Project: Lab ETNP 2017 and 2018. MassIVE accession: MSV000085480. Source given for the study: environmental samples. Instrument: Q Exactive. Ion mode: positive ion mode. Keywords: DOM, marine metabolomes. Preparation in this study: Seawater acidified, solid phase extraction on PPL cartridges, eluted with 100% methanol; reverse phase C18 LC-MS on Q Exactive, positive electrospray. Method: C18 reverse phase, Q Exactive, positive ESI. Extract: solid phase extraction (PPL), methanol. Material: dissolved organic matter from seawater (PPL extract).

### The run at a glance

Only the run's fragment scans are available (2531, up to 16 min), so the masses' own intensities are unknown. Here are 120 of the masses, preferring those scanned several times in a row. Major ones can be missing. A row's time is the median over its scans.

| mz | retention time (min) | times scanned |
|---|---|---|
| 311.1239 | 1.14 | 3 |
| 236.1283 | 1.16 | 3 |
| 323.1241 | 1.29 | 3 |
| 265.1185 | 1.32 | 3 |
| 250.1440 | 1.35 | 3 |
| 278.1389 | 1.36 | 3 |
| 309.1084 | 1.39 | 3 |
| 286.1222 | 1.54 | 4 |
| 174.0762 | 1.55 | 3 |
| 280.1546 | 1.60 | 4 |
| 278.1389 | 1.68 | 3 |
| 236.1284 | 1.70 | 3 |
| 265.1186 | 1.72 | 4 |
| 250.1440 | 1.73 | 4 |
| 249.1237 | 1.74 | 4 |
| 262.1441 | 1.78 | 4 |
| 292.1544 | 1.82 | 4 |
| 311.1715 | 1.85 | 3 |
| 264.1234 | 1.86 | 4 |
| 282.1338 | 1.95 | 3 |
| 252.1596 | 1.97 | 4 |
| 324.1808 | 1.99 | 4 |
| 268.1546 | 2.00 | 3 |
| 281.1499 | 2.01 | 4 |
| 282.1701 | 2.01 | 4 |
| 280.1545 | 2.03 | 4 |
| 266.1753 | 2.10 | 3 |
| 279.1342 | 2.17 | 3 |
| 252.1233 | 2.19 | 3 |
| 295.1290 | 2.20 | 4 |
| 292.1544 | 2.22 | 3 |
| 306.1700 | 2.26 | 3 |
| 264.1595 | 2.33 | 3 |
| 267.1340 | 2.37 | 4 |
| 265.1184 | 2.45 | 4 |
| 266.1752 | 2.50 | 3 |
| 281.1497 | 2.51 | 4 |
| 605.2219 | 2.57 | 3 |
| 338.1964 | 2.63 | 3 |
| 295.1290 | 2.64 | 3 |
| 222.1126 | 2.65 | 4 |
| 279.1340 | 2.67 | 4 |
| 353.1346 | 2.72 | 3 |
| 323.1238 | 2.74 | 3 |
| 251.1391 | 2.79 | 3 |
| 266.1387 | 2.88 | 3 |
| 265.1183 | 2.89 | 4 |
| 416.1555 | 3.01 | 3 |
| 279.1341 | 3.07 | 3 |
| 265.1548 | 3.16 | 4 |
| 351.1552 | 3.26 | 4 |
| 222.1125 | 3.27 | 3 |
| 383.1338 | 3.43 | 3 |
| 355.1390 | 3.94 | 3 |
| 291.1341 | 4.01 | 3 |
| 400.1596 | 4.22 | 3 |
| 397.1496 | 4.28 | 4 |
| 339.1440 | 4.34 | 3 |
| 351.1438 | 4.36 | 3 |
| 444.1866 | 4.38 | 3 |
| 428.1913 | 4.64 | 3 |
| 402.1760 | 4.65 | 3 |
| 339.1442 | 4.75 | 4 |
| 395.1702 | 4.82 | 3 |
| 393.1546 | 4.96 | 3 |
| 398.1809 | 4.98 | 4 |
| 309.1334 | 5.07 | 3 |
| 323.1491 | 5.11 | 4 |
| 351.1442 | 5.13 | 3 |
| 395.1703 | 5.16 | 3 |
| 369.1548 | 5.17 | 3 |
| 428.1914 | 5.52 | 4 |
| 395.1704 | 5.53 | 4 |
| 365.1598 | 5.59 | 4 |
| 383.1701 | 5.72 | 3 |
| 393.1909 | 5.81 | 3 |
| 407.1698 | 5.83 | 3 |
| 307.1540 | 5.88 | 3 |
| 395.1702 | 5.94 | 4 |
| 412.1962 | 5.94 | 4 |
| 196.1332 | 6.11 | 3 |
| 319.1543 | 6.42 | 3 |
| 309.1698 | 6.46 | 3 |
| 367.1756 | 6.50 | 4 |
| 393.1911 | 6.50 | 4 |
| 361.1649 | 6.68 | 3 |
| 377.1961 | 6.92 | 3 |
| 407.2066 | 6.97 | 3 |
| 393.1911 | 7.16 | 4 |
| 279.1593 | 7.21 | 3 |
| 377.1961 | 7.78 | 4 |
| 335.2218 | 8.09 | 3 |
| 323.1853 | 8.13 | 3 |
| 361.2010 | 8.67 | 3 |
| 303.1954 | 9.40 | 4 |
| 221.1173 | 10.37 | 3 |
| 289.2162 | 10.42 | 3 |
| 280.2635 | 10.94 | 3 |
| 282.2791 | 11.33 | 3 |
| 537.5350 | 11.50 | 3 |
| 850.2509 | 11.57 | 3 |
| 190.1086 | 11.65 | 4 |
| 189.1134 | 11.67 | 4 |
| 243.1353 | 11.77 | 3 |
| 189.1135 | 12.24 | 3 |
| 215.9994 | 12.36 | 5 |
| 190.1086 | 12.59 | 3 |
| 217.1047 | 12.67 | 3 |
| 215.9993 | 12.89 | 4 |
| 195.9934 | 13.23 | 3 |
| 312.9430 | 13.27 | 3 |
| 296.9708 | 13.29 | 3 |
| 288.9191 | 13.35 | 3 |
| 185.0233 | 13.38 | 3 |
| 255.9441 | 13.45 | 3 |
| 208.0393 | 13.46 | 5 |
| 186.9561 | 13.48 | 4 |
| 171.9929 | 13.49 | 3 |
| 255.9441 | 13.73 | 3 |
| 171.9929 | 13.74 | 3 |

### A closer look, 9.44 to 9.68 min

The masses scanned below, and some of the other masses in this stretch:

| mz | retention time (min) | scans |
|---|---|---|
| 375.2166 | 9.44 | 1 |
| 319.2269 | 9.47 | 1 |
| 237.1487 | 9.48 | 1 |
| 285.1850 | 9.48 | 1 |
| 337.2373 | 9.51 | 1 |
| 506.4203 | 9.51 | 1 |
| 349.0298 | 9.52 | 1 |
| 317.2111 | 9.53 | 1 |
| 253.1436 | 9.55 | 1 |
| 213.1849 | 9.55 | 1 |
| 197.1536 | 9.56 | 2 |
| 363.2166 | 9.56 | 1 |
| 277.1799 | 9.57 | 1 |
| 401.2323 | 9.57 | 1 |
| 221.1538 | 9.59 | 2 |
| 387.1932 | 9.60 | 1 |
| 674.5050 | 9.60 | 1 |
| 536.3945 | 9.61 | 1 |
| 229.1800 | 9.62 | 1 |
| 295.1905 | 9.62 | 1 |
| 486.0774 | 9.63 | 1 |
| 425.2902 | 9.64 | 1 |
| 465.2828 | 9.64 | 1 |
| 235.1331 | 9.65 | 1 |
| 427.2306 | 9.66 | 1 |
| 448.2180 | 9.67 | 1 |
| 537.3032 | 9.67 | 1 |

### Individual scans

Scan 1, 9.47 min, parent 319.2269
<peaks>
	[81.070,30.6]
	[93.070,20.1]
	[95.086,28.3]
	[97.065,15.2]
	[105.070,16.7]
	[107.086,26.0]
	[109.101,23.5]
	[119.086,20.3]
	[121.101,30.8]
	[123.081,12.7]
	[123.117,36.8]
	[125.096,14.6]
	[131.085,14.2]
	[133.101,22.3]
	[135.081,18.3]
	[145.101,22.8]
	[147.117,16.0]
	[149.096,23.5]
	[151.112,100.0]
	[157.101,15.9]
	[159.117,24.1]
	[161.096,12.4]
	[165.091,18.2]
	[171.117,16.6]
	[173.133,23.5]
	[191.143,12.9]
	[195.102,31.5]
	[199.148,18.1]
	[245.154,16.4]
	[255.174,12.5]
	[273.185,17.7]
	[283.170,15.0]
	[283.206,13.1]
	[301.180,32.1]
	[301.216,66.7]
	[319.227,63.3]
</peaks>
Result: Ion formula C20H31O3+; adduct and structure open.
Peaks:
m/z 81.070 C6H9+
m/z 93.070 C7H9+
m/z 95.086 C7H11+
m/z 97.065 C6H9O+
m/z 105.070 C8H9+
m/z 107.086 C8H11+
m/z 109.101 C8H13+
m/z 119.086 C9H11+
m/z 123.117 C9H15+
m/z 125.096 C8H13O+
m/z 131.085 C10H11+
m/z 147.117 C11H15+
m/z 149.096 C10H13O+
m/z 151.112 C10H15O+
m/z 157.101 C12H13+
m/z 159.117 C12H15+
m/z 161.096 C11H13O+
m/z 165.091 C10H13O2+
m/z 171.117 C13H15+
m/z 173.133 C13H17+
m/z 191.143 C13H19O+
m/z 195.102 C11H15O3+
m/z 199.148 C15H19+
m/z 245.154 C16H21O2+ loss of C4H10O
m/z 255.174 C18H23O+
m/z 273.185 C18H25O2+ loss of C2H6O
m/z 283.206 C20H27O+ loss of 2 H2O
m/z 301.216 C20H29O2+ loss of H2O
m/z 319.227 C20H31O3+ precursor

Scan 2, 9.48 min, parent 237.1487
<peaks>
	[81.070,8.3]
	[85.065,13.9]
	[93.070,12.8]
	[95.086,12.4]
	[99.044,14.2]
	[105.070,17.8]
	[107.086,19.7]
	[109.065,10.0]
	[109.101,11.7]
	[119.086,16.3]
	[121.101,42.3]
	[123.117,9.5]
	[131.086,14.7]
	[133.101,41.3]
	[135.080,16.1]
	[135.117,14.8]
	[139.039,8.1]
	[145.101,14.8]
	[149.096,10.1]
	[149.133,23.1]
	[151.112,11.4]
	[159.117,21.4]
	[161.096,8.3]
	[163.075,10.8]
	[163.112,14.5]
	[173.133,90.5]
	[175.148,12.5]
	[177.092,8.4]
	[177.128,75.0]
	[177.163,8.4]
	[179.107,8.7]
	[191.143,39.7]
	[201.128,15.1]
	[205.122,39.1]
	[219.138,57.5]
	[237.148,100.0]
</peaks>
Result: Ion formula C14H21O3+; adduct and structure open.
Peaks:
m/z 81.070 C6H9+
m/z 85.065 C5H9O+
m/z 93.070 C7H9+
m/z 95.086 C7H11+
m/z 99.044 C5H7O2+
m/z 105.070 C8H9+
m/z 107.086 C8H11+
m/z 109.065 C7H9O+
m/z 109.101 C8H13+
m/z 119.086 C9H11+
m/z 123.117 C9H15+
m/z 131.086 C10H11+
m/z 135.117 C10H15+
m/z 139.039 C7H7O3+ loss of C7H14
m/z 149.096 C10H13O+ loss of C4H8O2
m/z 149.133 C11H17+ loss of C3H4O3
m/z 151.112 C10H15O+ loss of C4H6O2
m/z 159.117 C12H15+ loss of C2H6O3
m/z 161.096 C11H13O+ loss of C3H8O2
m/z 163.075 C10H11O2+ loss of C4H10O
m/z 163.112 C11H15O+ loss of C3H6O2
m/z 173.133 C13H17+ loss of CH2O2 + H2O
m/z 175.148 C13H19+ loss of CH2O3
m/z 177.128 C12H17O+ loss of C2H4O2
m/z 179.107 C11H15O2+ loss of C3H6O
m/z 191.143 C13H19O+ loss of CH2O2
m/z 201.128 C14H17O+ loss of 2 H2O
m/z 205.122 C13H17O2+ loss of CH4O
m/z 219.138 C14H19O2+ loss of H2O
m/z 237.148 C14H21O3+ precursor

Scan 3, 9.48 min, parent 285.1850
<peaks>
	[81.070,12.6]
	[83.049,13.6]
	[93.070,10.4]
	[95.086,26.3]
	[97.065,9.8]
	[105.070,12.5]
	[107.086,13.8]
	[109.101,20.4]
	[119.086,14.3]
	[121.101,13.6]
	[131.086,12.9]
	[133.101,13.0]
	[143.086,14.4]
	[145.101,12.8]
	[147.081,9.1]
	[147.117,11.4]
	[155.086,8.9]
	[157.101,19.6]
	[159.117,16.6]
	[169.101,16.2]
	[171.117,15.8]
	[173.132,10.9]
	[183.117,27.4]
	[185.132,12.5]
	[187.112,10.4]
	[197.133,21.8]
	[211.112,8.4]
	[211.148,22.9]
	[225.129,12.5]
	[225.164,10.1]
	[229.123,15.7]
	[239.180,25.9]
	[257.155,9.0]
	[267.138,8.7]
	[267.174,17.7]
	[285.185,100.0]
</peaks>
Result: Ion formula C19H25O2+; adduct and structure open.
Peaks:
m/z 81.070 C6H9+
m/z 83.049 C5H7O+
m/z 93.070 C7H9+
m/z 95.086 C7H11+
m/z 97.065 C6H9O+
m/z 105.070 C8H9+
m/z 107.086 C8H11+
m/z 109.101 C8H13+
m/z 119.086 C9H11+
m/z 131.086 C10H11+
m/z 143.086 C11H11+
m/z 147.081 C10H11O+
m/z 147.117 C11H15+
m/z 155.086 C12H11+
m/z 157.101 C12H13+
m/z 159.117 C12H15+
m/z 169.101 C13H13+
m/z 171.117 C13H15+
m/z 173.132 C13H17+
m/z 183.117 C14H15+
m/z 185.132 C14H17+
m/z 187.112 C13H15O+ loss of C6H10O
m/z 197.133 C15H17+ loss of C4H8O2
m/z 211.112 C15H15O+ loss of C4H10O
m/z 211.148 C16H19+ loss of C3H6O2
m/z 225.164 C17H21+ loss of C2H4O2
m/z 229.123 C15H17O2+ loss of C4H8
m/z 239.180 C18H23+ loss of CH2O2
m/z 257.155 C17H21O2+ loss of C2H4
m/z 267.174 C19H23O+ loss of H2O
m/z 285.185 C19H25O2+ precursor

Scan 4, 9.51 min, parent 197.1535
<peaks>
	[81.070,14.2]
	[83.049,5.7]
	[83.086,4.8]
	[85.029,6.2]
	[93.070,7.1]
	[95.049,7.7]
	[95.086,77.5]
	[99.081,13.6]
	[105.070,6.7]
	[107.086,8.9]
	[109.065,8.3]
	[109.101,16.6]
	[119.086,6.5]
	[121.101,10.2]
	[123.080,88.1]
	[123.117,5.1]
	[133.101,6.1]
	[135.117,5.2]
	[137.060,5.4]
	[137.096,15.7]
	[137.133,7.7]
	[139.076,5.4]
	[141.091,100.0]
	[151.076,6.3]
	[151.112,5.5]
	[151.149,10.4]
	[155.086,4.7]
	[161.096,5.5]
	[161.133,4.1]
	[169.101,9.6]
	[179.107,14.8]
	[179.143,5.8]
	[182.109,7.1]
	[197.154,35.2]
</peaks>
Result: Ion formula C12H21O2+; adduct and structure open.
Peaks:
m/z 81.070 C6H9+
m/z 83.049 C5H7O+
m/z 83.086 C6H11+
m/z 85.029 C4H5O2+
m/z 93.070 C7H9+
m/z 95.049 C6H7O+
m/z 95.086 C7H11+
m/z 99.081 C6H11O+ loss of C6H10O
m/z 105.070 C8H9+
m/z 107.086 C8H11+ loss of C4H10O2
m/z 109.065 C7H9O+ loss of C5H12O
m/z 109.101 C8H13+ loss of C4H8O2
m/z 119.086 C9H11+
m/z 123.117 C9H15+ loss of C3H6O2
m/z 135.117 C10H15+ loss of C2H6O2
m/z 137.096 C9H13O+ loss of C3H8O
m/z 137.133 C10H17+ loss of C2H4O2
m/z 139.076 C8H11O2+ loss of C4H10
m/z 141.091 C8H13O2+ loss of C4H8
m/z 151.112 C10H15O+ loss of C2H6O
m/z 151.149 C11H19+ loss of CH2O2
m/z 161.133 C12H17+ loss of 2 H2O
m/z 179.143 C12H19O+ loss of H2O
m/z 197.154 C12H21O2+ precursor

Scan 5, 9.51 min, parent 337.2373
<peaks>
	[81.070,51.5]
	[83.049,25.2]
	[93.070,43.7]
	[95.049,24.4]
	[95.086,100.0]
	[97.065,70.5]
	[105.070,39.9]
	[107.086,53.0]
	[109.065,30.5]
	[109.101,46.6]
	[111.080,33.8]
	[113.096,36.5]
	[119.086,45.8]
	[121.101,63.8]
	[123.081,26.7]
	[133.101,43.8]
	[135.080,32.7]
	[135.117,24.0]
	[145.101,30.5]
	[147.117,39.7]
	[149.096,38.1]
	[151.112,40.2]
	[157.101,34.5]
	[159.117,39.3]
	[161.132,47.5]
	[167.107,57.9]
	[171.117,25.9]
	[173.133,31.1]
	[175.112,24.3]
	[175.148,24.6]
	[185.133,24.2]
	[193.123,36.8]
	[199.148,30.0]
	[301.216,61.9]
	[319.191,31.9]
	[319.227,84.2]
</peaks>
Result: Ion formula C20H33O4+; adduct and structure open.
Peaks:
m/z 81.070 C6H9+
m/z 83.049 C5H7O+
m/z 93.070 C7H9+
m/z 95.049 C6H7O+
m/z 95.086 C7H11+
m/z 97.065 C6H9O+
m/z 105.070 C8H9+
m/z 107.086 C8H11+
m/z 109.065 C7H9O+
m/z 109.101 C8H13+
m/z 111.080 C7H11O+
m/z 113.096 C7H13O+
m/z 119.086 C9H11+
m/z 135.117 C10H15+
m/z 147.117 C11H15+
m/z 149.096 C10H13O+
m/z 151.112 C10H15O+
m/z 157.101 C12H13+
m/z 159.117 C12H15+
m/z 161.132 C12H17+
m/z 167.107 C10H15O2+
m/z 171.117 C13H15+
m/z 173.133 C13H17+
m/z 175.112 C12H15O+
m/z 175.148 C13H19+
m/z 185.133 C14H17+
m/z 193.123 C12H17O2+
m/z 301.216 C20H29O2+ loss of 2 H2O
m/z 319.227 C20H31O3+ loss of H2O

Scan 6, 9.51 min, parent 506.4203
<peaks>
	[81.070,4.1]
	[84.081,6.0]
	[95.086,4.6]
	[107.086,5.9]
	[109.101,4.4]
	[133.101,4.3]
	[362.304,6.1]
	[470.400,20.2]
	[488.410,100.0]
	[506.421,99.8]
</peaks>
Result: Ion formula C31H56NO4+; adduct and structure open.
Peaks:
m/z 81.070 C6H9+
m/z 84.081 C5H10N+
m/z 95.086 C7H11+
m/z 107.086 C8H11+
m/z 109.101 C8H13+
m/z 470.400 C31H52NO2+ loss of 2 H2O
m/z 488.410 C31H54NO3+ loss of H2O
m/z 506.421 C31H56NO4+ precursor

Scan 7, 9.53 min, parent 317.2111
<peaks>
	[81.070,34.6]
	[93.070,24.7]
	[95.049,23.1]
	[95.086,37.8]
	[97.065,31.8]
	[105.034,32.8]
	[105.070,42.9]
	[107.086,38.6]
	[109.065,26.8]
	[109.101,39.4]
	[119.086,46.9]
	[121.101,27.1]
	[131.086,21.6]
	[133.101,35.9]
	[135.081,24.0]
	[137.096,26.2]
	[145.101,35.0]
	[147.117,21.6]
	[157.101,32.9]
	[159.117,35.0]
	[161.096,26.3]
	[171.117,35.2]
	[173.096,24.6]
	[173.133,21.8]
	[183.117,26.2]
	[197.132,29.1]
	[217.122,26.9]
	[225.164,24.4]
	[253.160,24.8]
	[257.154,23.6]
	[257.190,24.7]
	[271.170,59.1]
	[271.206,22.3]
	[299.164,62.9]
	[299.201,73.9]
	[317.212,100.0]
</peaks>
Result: Ion formula C20H29O3+; adduct and structure open.
Peaks:
m/z 81.070 C6H9+
m/z 93.070 C7H9+
m/z 95.049 C6H7O+
m/z 95.086 C7H11+
m/z 97.065 C6H9O+
m/z 105.034 C7H5O+
m/z 105.070 C8H9+
m/z 107.086 C8H11+
m/z 109.065 C7H9O+
m/z 109.101 C8H13+
m/z 119.086 C9H11+
m/z 131.086 C10H11+
m/z 137.096 C9H13O+
m/z 147.117 C11H15+
m/z 157.101 C12H13+
m/z 159.117 C12H15+
m/z 161.096 C11H13O+
m/z 171.117 C13H15+
m/z 173.096 C12H13O+
m/z 173.133 C13H17+
m/z 183.117 C14H15+
m/z 197.132 C15H17+
m/z 217.122 C14H17O2+
m/z 225.164 C17H21+ loss of C3H8O3
m/z 253.160 C18H21O+
m/z 257.154 C17H21O2+ loss of C3H8O
m/z 257.190 C18H25O+ loss of C2H4O2
m/z 271.170 C18H23O2+ loss of C2H6O
m/z 271.206 C19H27O+ loss of CH2O2
m/z 299.201 C20H27O2+ loss of H2O
m/z 317.212 C20H29O3+ precursor

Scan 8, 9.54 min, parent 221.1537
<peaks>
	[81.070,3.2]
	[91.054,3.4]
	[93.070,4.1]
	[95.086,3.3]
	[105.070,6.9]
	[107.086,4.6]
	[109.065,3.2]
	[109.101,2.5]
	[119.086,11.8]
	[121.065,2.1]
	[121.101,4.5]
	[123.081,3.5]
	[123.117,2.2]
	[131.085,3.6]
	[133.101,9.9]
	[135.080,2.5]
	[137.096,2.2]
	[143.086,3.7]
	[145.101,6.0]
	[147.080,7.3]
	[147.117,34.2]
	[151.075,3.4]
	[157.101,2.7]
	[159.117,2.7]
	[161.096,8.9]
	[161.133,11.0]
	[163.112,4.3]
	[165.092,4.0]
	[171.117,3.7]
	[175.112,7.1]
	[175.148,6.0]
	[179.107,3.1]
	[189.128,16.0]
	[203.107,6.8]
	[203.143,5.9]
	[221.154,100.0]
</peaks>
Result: Ion formula C14H21O2+; adduct and structure open.
Peaks:
m/z 81.070 C6H9+
m/z 91.054 C7H7+
m/z 93.070 C7H9+
m/z 95.086 C7H11+
m/z 105.070 C8H9+
m/z 107.086 C8H11+
m/z 109.065 C7H9O+
m/z 109.101 C8H13+
m/z 119.086 C9H11+
m/z 121.065 C8H9O+
m/z 123.117 C9H15+ loss of C5H6O2
m/z 131.085 C10H11+ loss of C4H10O2
m/z 137.096 C9H13O+ loss of C5H8O
m/z 143.086 C11H11+
m/z 147.080 C10H11O+ loss of C4H10O
m/z 147.117 C11H15+ loss of C3H6O2
m/z 151.075 C9H11O2+ loss of C5H10
m/z 157.101 C12H13+
m/z 159.117 C12H15+ loss of C2H6O2
m/z 161.096 C11H13O+ loss of C3H8O
m/z 161.133 C12H17+ loss of C2H4O2
m/z 163.112 C11H15O+ loss of C3H6O
m/z 165.092 C10H13O2+ loss of C4H8
m/z 171.117 C13H15+
m/z 175.112 C12H15O+ loss of C2H6O
m/z 175.148 C13H19+ loss of CH2O2
m/z 179.107 C11H15O2+ loss of C3H6
m/z 189.128 C13H17O+ loss of CH4O
m/z 203.143 C14H19O+ loss of H2O
m/z 221.154 C14H21O2+ precursor

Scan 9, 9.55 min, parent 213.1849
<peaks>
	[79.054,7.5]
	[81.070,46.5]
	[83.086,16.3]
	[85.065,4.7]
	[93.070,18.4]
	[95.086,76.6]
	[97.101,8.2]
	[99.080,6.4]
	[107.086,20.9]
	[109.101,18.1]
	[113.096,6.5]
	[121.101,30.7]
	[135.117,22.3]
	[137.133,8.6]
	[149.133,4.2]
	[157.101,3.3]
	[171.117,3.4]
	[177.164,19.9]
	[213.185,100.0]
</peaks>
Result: C13H25O2+; most likely C13H24O2 as [M+H]+. No structure assigned.
Peaks:
m/z 79.054 C6H7+
m/z 81.070 C6H9+
m/z 83.086 C6H11+
m/z 85.065 C5H9O+
m/z 93.070 C7H9+
m/z 95.086 C7H11+
m/z 97.101 C7H13+
m/z 99.080 C6H11O+
m/z 107.086 C8H11+
m/z 109.101 C8H13+
m/z 113.096 C7H13O+
m/z 135.117 C10H15+
m/z 137.133 C10H17+ loss of C3H8O2
m/z 149.133 C11H17+
m/z 177.164 C13H21+ loss of 2 H2O
m/z 213.185 C13H25O2+ precursor

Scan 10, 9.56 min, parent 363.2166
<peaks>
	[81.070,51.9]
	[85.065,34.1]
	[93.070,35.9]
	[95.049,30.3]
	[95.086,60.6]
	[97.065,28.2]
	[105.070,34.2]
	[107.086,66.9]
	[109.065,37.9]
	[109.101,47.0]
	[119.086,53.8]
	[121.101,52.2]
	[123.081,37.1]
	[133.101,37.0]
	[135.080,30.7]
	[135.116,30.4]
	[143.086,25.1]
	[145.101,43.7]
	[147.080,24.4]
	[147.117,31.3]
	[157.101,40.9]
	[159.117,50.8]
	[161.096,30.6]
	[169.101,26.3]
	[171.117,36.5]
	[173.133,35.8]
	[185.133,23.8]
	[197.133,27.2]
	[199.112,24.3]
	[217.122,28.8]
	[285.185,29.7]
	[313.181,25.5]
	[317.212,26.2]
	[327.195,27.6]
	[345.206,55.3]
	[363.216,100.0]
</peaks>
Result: C21H31O5+; most likely C21H30O5 as [M+H]+. No structure assigned.
Peaks:
m/z 81.070 C6H9+
m/z 85.065 C5H9O+
m/z 93.070 C7H9+
m/z 95.049 C6H7O+
m/z 95.086 C7H11+
m/z 97.065 C6H9O+
m/z 105.070 C8H9+
m/z 107.086 C8H11+
m/z 109.065 C7H9O+
m/z 109.101 C8H13+
m/z 119.086 C9H11+
m/z 135.116 C10H15+
m/z 143.086 C11H11+
m/z 147.080 C10H11O+
m/z 147.117 C11H15+
m/z 157.101 C12H13+
m/z 159.117 C12H15+
m/z 161.096 C11H13O+
m/z 169.101 C13H13+
m/z 171.117 C13H15+
m/z 173.133 C13H17+
m/z 185.133 C14H17+
m/z 197.133 C15H17+
m/z 199.112 C14H15O+
m/z 217.122 C14H17O2+
m/z 285.185 C19H25O2+ loss of C2H6O3
m/z 313.181 C20H25O3+
m/z 317.212 C20H29O3+ loss of CH2O2
m/z 327.195 C21H27O3+ loss of 2 H2O
m/z 345.206 C21H29O4+ loss of H2O
m/z 363.216 C21H31O5+ precursor

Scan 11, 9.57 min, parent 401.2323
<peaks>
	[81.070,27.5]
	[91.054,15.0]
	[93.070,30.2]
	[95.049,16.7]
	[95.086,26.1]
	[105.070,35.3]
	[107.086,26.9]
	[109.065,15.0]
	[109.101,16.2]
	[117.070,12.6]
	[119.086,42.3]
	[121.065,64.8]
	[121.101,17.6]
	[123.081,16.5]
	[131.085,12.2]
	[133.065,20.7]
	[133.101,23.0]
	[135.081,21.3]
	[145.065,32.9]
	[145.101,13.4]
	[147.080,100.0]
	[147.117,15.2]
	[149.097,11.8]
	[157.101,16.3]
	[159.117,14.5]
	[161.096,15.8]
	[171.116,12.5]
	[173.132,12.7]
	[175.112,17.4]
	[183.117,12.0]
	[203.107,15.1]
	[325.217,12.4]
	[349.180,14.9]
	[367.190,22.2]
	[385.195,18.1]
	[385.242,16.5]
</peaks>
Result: C24H33O5+; most likely C24H32O5 as [M+H]+. No structure assigned.
Peaks:
m/z 81.070 C6H9+
m/z 91.054 C7H7+
m/z 93.070 C7H9+
m/z 95.049 C6H7O+
m/z 95.086 C7H11+
m/z 105.070 C8H9+
m/z 107.086 C8H11+
m/z 109.065 C7H9O+
m/z 109.101 C8H13+
m/z 117.070 C9H9+
m/z 119.086 C9H11+
m/z 121.065 C8H9O+
m/z 131.085 C10H11+
m/z 133.065 C9H9O+
m/z 145.065 C10H9O+
m/z 147.080 C10H11O+
m/z 147.117 C11H15+
m/z 149.097 C10H13O+
m/z 157.101 C12H13+
m/z 159.117 C12H15+
m/z 161.096 C11H13O+
m/z 171.116 C13H15+
m/z 173.132 C13H17+
m/z 175.112 C12H15O+
m/z 183.117 C14H15+
m/z 203.107 C13H15O2+
m/z 325.217 C22H29O2+ loss of C2H4O3
m/z 349.180 C23H25O3+
m/z 367.190 C23H27O4+

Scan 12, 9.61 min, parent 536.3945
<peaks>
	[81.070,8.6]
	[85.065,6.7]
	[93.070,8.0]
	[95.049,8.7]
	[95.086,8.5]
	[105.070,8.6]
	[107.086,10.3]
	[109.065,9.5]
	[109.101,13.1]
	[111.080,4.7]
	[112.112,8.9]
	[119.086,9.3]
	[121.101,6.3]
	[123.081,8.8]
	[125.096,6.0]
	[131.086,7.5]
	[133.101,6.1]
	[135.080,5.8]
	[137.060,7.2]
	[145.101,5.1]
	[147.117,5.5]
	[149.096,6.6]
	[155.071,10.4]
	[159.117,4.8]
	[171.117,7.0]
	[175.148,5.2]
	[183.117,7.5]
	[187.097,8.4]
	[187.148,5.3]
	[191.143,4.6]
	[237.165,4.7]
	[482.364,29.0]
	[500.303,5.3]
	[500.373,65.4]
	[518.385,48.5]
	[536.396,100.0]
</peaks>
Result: C31H54NO6+; most likely C31H53NO6 as [M+H]+. No structure assigned.
Peaks:
m/z 81.070 C6H9+
m/z 85.065 C5H9O+
m/z 93.070 C7H9+
m/z 95.049 C6H7O+
m/z 95.086 C7H11+
m/z 105.070 C8H9+
m/z 107.086 C8H11+
m/z 109.065 C7H9O+
m/z 109.101 C8H13+
m/z 111.080 C7H11O+
m/z 112.112 C7H14N+
m/z 119.086 C9H11+
m/z 125.096 C8H13O+
m/z 131.086 C10H11+
m/z 137.060 C8H9O2+
m/z 147.117 C11H15+
m/z 149.096 C10H13O+
m/z 155.071 C8H11O3+
m/z 159.117 C12H15+
m/z 171.117 C13H15+
m/z 175.148 C13H19+
m/z 183.117 C14H15+
m/z 187.097 C9H15O4+
m/z 187.148 C14H19+
m/z 191.143 C13H19O+
m/z 237.165 C18H21+
m/z 482.364 C31H48NO3+ loss of 3 H2O
m/z 500.373 C31H50NO4+ loss of 2 H2O
m/z 518.385 C31H52NO5+ loss of H2O
m/z 536.396 C31H54NO6+ precursor

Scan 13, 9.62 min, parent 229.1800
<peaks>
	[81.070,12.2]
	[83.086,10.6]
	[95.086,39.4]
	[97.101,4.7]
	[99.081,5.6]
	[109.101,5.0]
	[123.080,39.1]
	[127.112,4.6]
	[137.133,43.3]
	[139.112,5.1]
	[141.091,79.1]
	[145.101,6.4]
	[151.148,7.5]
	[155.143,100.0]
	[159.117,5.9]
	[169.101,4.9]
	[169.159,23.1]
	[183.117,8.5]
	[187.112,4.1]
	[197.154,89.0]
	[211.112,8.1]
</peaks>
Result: C13H25O3+; most likely C13H24O3 as [M+H]+. No structure assigned.
Peaks:
m/z 81.070 C6H9+
m/z 83.086 C6H11+
m/z 95.086 C7H11+
m/z 97.101 C7H13+
m/z 99.081 C6H11O+
m/z 109.101 C8H13+
m/z 127.112 C8H15O+
m/z 137.133 C10H17+ loss of C3H8O3
m/z 139.112 C9H15O+ loss of C4H10O2
m/z 141.091 C8H13O2+ loss of C5H12O
m/z 151.148 C11H19+ loss of C2H6O3
m/z 155.143 C10H19O+ loss of C3H6O2
m/z 159.117 C12H15+
m/z 169.159 C11H21O+ loss of C2H4O2
m/z 197.154 C12H21O2+ loss of CH4O

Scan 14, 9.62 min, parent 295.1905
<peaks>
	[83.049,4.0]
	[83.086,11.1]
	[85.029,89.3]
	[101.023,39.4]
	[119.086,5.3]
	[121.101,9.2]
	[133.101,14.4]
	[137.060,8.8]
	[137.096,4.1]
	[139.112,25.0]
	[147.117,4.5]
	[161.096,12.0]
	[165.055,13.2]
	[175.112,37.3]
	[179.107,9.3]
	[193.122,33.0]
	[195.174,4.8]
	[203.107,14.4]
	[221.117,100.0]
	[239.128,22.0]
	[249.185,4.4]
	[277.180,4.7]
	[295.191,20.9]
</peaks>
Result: C17H27O4+; most likely C17H26O4 as [M+H]+. No structure assigned.
Peaks:
m/z 83.049 C5H7O+
m/z 83.086 C6H11+
m/z 85.029 C4H5O2+
m/z 101.023 C4H5O3+
m/z 119.086 C9H11+
m/z 137.060 C8H9O2+
m/z 137.096 C9H13O+
m/z 139.112 C9H15O+
m/z 147.117 C11H15+
m/z 161.096 C11H13O+
m/z 165.055 C9H9O3+
m/z 175.112 C12H15O+
m/z 179.107 C11H15O2+
m/z 193.122 C12H17O2+
m/z 195.174 C13H23O+
m/z 221.117 C13H17O3+ loss of C4H10O
m/z 239.128 C13H19O4+ loss of C4H8
m/z 249.185 C16H25O2+ loss of CH2O2
m/z 277.180 C17H25O3+ loss of H2O
m/z 295.191 C17H27O4+ precursor

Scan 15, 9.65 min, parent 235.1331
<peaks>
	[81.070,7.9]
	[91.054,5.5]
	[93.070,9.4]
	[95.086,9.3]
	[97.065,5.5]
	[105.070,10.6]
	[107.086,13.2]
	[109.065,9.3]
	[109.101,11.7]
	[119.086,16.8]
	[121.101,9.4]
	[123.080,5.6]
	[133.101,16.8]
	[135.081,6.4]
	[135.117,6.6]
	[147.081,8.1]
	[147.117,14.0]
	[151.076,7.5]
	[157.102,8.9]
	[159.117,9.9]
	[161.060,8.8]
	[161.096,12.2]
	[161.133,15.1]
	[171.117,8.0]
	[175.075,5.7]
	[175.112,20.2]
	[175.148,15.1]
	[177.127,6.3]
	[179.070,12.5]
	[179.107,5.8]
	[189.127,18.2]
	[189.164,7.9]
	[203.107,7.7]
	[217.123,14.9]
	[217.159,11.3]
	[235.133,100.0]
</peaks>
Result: Level 3: related to the [M+H]+ ion of Terrecyclic Acid, C=C1C(=O)CC2C3CCC(C(=O)O)C12CC3(C)C, with -CH2 (-14.0157 Da). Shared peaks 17, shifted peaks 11. Likely C14H18O3, observed as [M+H]+. The formula is firmer than the structure.
Peaks:
m/z 81.070 C6H9+
m/z 91.054 C7H7+
m/z 93.070 C7H9+
m/z 95.086 C7H11+
m/z 105.070 C8H9+
m/z 107.086 C8H11+
m/z 109.065 C7H9O+
m/z 119.086 C9H11+
m/z 135.117 C10H15+
m/z 147.081 C10H11O+ loss of C4H8O2
m/z 147.117 C11H15+ loss of C3H4O3
m/z 151.076 C9H11O2+ loss of C5H8O
m/z 157.102 C12H13+ loss of C2H6O3
m/z 159.117 C12H15+ loss of C2H4O3
m/z 161.060 C10H9O2+ loss of C4H10O
m/z 161.096 C11H13O+ loss of C3H6O2
m/z 161.133 C12H17+ loss of C2H2O3
m/z 171.117 C13H15+ loss of CH2O2 + H2O
m/z 175.075 C11H11O2+ loss of C3H8O
m/z 175.112 C12H15O+ loss of C2H4O2
m/z 177.127 C12H17O+ loss of C2H2O2
m/z 179.070 C10H11O3+ loss of C4H8
m/z 189.127 C13H17O+ loss of CH2O2
m/z 217.123 C14H17O2+ loss of H2O
m/z 235.133 C14H19O3+ precursor

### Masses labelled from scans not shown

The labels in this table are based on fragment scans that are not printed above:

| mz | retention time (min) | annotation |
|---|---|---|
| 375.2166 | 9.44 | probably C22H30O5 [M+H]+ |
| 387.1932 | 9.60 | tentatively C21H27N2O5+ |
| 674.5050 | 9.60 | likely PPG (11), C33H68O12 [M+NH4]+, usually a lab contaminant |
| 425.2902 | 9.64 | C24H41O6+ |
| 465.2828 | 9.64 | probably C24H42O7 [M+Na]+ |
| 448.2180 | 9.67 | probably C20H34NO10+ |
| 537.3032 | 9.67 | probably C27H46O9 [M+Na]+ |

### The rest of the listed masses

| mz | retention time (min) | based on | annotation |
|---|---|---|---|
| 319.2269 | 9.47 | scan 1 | C20H31O3+ |
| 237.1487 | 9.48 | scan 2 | C14H21O3+ |
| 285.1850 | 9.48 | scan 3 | C19H25O2+ |
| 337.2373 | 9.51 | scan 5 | C20H33O4+ |
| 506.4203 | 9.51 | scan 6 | C31H56NO4+ |
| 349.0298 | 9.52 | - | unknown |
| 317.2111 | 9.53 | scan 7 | C20H29O3+ |
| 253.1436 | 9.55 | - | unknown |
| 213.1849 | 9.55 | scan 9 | probably C13H24O2 [M+H]+ |
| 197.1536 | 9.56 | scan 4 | C12H21O2+ |
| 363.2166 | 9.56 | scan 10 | probably C21H30O5 [M+H]+ |
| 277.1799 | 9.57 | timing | probably [M+H-H2O]+ of the molecule that gives 295.1905 (C17H26O4) |
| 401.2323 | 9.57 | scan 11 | probably C24H32O5 [M+H]+ |
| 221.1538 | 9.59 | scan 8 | C14H21O2+ |
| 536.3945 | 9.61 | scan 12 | probably C31H53NO6 [M+H]+ |
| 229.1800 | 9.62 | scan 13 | probably C13H24O3 [M+H]+ |
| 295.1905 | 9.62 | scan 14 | probably C17H26O4 [M+H]+ |
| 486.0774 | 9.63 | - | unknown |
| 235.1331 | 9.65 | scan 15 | probably C14H18O3 [M+H]+ |
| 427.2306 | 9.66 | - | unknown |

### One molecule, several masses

- At 9.62 min, 2 masses probably come from one molecule, C17H26O4: 295.1905 [M+H]+ and 277.1799 [M+H-H2O]+.